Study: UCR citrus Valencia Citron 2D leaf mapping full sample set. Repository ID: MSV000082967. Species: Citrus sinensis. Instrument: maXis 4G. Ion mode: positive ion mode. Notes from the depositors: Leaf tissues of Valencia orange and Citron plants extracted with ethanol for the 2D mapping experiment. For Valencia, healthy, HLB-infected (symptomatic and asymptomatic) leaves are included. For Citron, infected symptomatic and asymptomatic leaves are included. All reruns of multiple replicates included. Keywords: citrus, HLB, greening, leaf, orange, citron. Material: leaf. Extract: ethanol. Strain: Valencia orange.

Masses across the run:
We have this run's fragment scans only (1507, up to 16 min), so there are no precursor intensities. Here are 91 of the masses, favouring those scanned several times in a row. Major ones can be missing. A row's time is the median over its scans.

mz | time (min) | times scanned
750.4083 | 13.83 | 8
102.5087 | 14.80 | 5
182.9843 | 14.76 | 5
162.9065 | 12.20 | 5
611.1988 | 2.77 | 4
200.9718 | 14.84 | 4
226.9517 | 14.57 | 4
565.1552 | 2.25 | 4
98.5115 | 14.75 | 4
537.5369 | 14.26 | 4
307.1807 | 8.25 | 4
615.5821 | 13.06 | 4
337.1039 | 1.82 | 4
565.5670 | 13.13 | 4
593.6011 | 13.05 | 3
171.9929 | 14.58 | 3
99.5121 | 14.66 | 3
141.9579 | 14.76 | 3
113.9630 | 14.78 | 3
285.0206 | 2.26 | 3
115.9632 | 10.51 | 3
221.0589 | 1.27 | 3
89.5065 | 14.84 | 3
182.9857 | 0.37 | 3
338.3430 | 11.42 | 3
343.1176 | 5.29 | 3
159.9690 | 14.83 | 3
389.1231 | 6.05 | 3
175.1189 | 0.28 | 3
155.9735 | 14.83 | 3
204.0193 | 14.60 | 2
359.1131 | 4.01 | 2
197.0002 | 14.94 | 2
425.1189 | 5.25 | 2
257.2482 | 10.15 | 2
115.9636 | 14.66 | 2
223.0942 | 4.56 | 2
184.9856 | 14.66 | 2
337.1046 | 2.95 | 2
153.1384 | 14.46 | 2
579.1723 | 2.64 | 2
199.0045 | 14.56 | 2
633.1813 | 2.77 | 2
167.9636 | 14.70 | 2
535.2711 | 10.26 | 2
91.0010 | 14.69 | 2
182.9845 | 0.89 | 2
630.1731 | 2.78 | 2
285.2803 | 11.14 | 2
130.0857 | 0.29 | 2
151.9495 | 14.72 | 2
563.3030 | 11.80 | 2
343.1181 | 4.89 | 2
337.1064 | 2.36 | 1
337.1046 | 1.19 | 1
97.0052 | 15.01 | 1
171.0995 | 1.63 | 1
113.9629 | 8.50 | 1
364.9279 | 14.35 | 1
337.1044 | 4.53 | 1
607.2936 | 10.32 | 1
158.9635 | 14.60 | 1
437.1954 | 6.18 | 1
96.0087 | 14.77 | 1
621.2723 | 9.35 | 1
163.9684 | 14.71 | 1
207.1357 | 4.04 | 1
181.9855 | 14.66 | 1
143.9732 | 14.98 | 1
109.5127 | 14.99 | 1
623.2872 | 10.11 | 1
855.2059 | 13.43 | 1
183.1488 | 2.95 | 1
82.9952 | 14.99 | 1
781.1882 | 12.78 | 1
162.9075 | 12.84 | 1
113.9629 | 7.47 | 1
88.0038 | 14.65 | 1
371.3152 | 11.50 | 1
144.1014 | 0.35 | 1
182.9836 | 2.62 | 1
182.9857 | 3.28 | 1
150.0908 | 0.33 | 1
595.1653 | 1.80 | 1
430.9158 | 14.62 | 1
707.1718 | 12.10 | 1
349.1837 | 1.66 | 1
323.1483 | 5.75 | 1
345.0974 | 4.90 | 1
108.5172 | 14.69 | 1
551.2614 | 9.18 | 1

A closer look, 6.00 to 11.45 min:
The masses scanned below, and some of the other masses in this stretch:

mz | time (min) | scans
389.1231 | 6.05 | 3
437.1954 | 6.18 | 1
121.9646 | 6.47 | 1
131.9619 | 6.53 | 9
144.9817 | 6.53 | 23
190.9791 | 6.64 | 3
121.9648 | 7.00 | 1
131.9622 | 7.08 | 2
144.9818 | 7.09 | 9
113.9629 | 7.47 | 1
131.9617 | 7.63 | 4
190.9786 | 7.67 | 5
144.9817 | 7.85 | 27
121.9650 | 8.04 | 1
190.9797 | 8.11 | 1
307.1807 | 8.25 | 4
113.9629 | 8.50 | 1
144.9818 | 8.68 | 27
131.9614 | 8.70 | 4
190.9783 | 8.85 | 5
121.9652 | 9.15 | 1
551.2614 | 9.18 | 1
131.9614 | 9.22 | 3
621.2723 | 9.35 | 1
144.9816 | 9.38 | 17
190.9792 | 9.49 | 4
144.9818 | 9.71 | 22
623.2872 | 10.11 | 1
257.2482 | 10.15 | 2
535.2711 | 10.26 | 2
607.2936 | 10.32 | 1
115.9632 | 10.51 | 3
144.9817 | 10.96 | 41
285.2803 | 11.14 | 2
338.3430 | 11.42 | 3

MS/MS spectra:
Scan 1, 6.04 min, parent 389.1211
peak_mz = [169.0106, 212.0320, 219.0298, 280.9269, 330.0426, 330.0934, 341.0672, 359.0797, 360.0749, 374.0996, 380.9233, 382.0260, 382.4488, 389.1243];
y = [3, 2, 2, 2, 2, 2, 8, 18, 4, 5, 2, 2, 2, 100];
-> Assigned ions: 341.0672 C18H13O7+, 219.0298 C11H7O5+. Ion formula probably C20H21O8+.

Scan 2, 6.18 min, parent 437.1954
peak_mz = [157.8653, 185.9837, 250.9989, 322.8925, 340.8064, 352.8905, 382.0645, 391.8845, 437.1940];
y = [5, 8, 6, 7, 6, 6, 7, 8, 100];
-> Ion formula probably C24H30NaO6+. Another ion of the same compound would help confirm this.

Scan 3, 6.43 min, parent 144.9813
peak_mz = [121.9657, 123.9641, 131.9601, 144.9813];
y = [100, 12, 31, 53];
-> Likely inorganic or metal-containing ion.

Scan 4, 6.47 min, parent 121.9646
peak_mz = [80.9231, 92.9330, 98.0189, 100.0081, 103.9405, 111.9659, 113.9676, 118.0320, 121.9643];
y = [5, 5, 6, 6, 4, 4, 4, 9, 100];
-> Likely inorganic or metal-containing ion. A better scan would help confirm this.

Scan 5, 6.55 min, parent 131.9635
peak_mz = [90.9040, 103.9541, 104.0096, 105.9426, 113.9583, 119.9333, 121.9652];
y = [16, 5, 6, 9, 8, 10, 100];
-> Likely inorganic or metal-containing ion. A better scan would help confirm this.

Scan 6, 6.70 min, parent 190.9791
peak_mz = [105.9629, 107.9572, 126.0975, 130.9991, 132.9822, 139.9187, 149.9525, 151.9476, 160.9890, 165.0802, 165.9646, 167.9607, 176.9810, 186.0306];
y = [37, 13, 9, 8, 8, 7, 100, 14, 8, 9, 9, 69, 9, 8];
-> Likely inorganic or metal-containing ion.

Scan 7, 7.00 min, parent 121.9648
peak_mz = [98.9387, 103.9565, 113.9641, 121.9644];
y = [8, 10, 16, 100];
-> Likely inorganic or metal-containing ion. A better scan would help confirm this.

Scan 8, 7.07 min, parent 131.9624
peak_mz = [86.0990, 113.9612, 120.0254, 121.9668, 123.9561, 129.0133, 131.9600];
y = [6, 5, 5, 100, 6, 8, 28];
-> Reads as iron adduct ion (FeC4H5Na+). A better scan would help confirm this.

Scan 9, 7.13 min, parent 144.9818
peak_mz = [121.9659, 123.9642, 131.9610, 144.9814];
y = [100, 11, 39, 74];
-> Likely inorganic or metal-containing ion.

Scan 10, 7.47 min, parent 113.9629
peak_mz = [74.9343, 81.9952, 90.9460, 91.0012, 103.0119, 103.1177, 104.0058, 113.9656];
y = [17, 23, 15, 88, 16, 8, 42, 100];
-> Likely inorganic or metal-containing ion. A better scan would help confirm this.

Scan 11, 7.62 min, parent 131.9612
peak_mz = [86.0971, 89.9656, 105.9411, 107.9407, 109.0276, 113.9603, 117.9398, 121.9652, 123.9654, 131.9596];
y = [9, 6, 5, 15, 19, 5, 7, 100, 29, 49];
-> Likely inorganic or metal-containing ion. A better scan would help confirm this.

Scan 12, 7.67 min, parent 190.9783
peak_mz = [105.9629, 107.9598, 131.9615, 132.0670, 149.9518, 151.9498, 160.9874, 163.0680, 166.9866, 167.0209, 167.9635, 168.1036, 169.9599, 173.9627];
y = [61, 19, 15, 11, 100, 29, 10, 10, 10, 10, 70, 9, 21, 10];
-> Likely inorganic or metal-containing ion.

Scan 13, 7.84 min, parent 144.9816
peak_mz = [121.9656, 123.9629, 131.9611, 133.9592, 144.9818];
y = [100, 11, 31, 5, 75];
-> Likely inorganic or metal-containing ion.

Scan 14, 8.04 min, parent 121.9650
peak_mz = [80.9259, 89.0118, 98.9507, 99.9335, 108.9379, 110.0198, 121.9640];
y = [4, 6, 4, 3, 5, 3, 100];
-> Likely inorganic or metal-containing ion. A better scan would help confirm this.

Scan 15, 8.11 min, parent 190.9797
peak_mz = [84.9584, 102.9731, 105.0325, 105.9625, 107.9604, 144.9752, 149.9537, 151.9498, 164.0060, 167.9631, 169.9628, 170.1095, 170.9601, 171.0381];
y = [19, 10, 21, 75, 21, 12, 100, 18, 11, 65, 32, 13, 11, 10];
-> Likely inorganic or metal-containing ion.

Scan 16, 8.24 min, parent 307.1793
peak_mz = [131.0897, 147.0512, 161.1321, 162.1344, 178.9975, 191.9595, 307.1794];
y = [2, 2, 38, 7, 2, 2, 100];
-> The ion is C20H23N2O+. A better scan would help confirm this.

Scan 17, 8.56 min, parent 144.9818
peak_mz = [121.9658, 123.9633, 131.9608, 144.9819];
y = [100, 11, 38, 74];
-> Likely inorganic or metal-containing ion.

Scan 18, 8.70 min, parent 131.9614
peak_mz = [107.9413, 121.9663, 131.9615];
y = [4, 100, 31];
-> Likely inorganic or metal-containing ion. A better scan would help confirm this.

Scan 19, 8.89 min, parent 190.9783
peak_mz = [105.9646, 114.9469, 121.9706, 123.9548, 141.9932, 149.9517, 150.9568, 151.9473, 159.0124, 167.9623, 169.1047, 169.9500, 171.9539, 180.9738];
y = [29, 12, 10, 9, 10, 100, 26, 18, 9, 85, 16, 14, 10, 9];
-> Likely inorganic or metal-containing ion.

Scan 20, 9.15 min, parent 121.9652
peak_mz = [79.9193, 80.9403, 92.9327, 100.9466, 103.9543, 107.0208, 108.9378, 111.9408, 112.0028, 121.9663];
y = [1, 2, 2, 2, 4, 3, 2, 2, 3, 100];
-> Likely inorganic or metal-containing ion. A better scan would help confirm this.

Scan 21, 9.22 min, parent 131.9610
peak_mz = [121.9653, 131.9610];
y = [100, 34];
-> Likely inorganic or metal-containing ion. A better scan would help confirm this.

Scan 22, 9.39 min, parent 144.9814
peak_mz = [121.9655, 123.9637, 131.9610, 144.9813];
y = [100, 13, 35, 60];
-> Likely inorganic or metal-containing ion.

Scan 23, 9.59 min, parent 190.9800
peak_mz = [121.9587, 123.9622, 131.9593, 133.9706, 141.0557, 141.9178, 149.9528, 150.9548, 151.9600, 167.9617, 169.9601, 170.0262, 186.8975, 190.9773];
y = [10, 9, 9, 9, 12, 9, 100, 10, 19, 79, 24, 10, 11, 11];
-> Likely inorganic or metal-containing ion. A better scan would help confirm this.

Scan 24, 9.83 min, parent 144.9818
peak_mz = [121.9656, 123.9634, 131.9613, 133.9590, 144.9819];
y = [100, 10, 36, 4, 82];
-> Likely inorganic or metal-containing ion.

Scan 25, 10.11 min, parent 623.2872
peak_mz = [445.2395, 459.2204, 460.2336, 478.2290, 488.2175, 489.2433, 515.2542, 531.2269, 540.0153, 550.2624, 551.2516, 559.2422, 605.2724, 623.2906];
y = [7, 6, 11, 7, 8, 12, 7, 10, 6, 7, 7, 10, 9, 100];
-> Mass differences fit H2O to 605.2724. Ion formula probably C36H39N4O6+. A better scan would help confirm this.
Ranked candidates for C36H38N4O6 [M+H]+: COC(=O)CCC1=C(C)c2cc3[nH]c(cc4[nH]c(cc5nc(cc1n2)C(CCC(=O)OC)=C5C)c(C1CO1)c4C)c(C1CO1)c3C 0.09; COC(=O)CCc1c(C)c2cc3nc(cc4nc(cc5[nH]c(cc1[nH]2)c(CCC(=O)OC)c5C)C(CC=O)=C4C)C(CC=O)=C3C 0.08; other 0.83

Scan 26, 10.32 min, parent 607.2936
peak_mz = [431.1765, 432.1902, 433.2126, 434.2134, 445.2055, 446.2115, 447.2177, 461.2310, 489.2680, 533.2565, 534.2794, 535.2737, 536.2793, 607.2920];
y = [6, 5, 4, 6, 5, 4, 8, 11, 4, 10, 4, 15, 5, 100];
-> Ion formula probably C36H39N4O5+. A better scan would help confirm this.
Ranked candidates for C36H38N4O5 [M+H]+: C=CC1=C(C)C2=NC1=CC1=NC(=CC3=NC(=Cc4[nH]c(c(=C(C)O)c4C)=C2)C(C)=C3CCC(=O)OC)C(CCC(=O)OC)=C1C 0.15; C=CC1=C(C)C2=NC1=Cc1[nH]c(c(=C(C)O)c1C)=CC1=NC(=CC3=NC(=C2)C(C)=C3CCC(=O)OC)C(CCC(=O)OC)=C1C 0.13; C=Cc1c(C)c2cc3[nH]c(c(C)c3C=C)c(=O)c3nc(cc4[nH]c(cc1[nH]2)c(C)c4CCC(=O)OC)C(CCC(=O)OC)=C3C 0.08; C=Cc1c(C)c2cc3nc(cc4[nH]c(cc5nc(cc1[nH]2)C1(C)OC51C=C)c(C)c4CCC(=O)OC)C(CCC(=O)OC)=C3C 0.07; C=CC1=C(C)C2=NC1=CC1=C(O)C(C)(C=C)C(=CC3=NC(=CC4=NC(=C2)C(C)=C4CCC(=O)OC)C(CCC(=O)OC)=C3C)N1 0.04; other 0.53

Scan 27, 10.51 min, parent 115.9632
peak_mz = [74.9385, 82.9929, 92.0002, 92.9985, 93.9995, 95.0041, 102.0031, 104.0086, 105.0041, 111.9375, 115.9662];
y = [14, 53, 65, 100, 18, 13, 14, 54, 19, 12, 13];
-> Likely inorganic or metal-containing ion. A better scan would help confirm this.

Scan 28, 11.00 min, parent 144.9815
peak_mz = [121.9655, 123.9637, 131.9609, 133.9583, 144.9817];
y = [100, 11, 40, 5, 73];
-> Likely inorganic or metal-containing ion.

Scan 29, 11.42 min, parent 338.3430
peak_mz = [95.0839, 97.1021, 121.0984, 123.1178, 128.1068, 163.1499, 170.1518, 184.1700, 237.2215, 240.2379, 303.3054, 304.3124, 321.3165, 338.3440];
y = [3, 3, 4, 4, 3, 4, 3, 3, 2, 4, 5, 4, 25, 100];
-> Mass differences fit NH3 to 321.3165, H2O + NH3 to 303.3054. Assigned ions: 321.3165 C22H41O+, 303.3054 C22H39+. Likely the lipid FA 22:1 amide (C22H43NO, [M+H]+).

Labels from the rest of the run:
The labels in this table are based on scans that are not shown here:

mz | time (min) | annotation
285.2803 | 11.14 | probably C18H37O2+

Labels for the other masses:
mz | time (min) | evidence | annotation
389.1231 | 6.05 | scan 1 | tentatively C20H21O8+
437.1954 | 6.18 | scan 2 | tentatively C24H30NaO6+
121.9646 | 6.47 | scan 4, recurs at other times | probably an inorganic or metal-containing ion (perhaps background, or a peak's tail)
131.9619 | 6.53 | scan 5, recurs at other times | probably an inorganic or metal-containing ion (perhaps background, or a peak's tail)
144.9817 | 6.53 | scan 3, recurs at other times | probably an inorganic or metal-containing ion (perhaps background, or a peak's tail)
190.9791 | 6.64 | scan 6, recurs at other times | probably an inorganic or metal-containing ion (perhaps background, or a peak's tail)
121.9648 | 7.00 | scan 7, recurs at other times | probably an inorganic or metal-containing ion (perhaps background, or a peak's tail)
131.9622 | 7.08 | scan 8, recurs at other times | probably an iron adduct ion (perhaps background, or a peak's tail)
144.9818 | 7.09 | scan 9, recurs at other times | probably an inorganic or metal-containing ion (perhaps background, or a peak's tail)
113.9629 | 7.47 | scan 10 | probably an inorganic or metal-containing ion
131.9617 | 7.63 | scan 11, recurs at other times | probably an inorganic or metal-containing ion (perhaps background, or a peak's tail)
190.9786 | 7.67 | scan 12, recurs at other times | probably an inorganic or metal-containing ion (perhaps background, or a peak's tail)
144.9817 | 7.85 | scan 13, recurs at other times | probably an inorganic or metal-containing ion (perhaps background, or a peak's tail)
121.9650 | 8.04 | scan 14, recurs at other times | probably an inorganic or metal-containing ion (perhaps background, or a peak's tail)
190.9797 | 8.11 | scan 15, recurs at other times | probably an inorganic or metal-containing ion (perhaps background, or a peak's tail)
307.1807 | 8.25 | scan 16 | probably C20H23N2O+
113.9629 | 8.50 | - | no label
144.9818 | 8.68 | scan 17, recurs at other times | probably an inorganic or metal-containing ion (perhaps background, or a peak's tail)
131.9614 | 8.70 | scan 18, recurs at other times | probably an inorganic or metal-containing ion (perhaps background, or a peak's tail)
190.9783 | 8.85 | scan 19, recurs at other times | probably an inorganic or metal-containing ion (perhaps background, or a peak's tail)
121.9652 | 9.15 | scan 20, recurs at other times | probably an inorganic or metal-containing ion (perhaps background, or a peak's tail)
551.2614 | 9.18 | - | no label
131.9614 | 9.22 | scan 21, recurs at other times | probably an inorganic or metal-containing ion (perhaps background, or a peak's tail)
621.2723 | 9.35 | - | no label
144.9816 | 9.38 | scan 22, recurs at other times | probably an inorganic or metal-containing ion (perhaps background, or a peak's tail)
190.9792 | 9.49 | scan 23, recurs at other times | probably an inorganic or metal-containing ion (perhaps background, or a peak's tail)
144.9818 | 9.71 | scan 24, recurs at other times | probably an inorganic or metal-containing ion (perhaps background, or a peak's tail)
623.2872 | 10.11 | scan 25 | tentatively C36H39N4O6+
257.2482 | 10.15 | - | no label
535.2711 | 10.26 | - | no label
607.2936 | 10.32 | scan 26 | tentatively C36H39N4O5+
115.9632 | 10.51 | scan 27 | probably an inorganic or metal-containing ion
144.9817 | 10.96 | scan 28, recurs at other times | probably an inorganic or metal-containing ion (perhaps background, or a peak's tail)
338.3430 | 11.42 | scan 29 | likely FA 22:1 amide, C22H43NO [M+H]+, usually a lab contaminant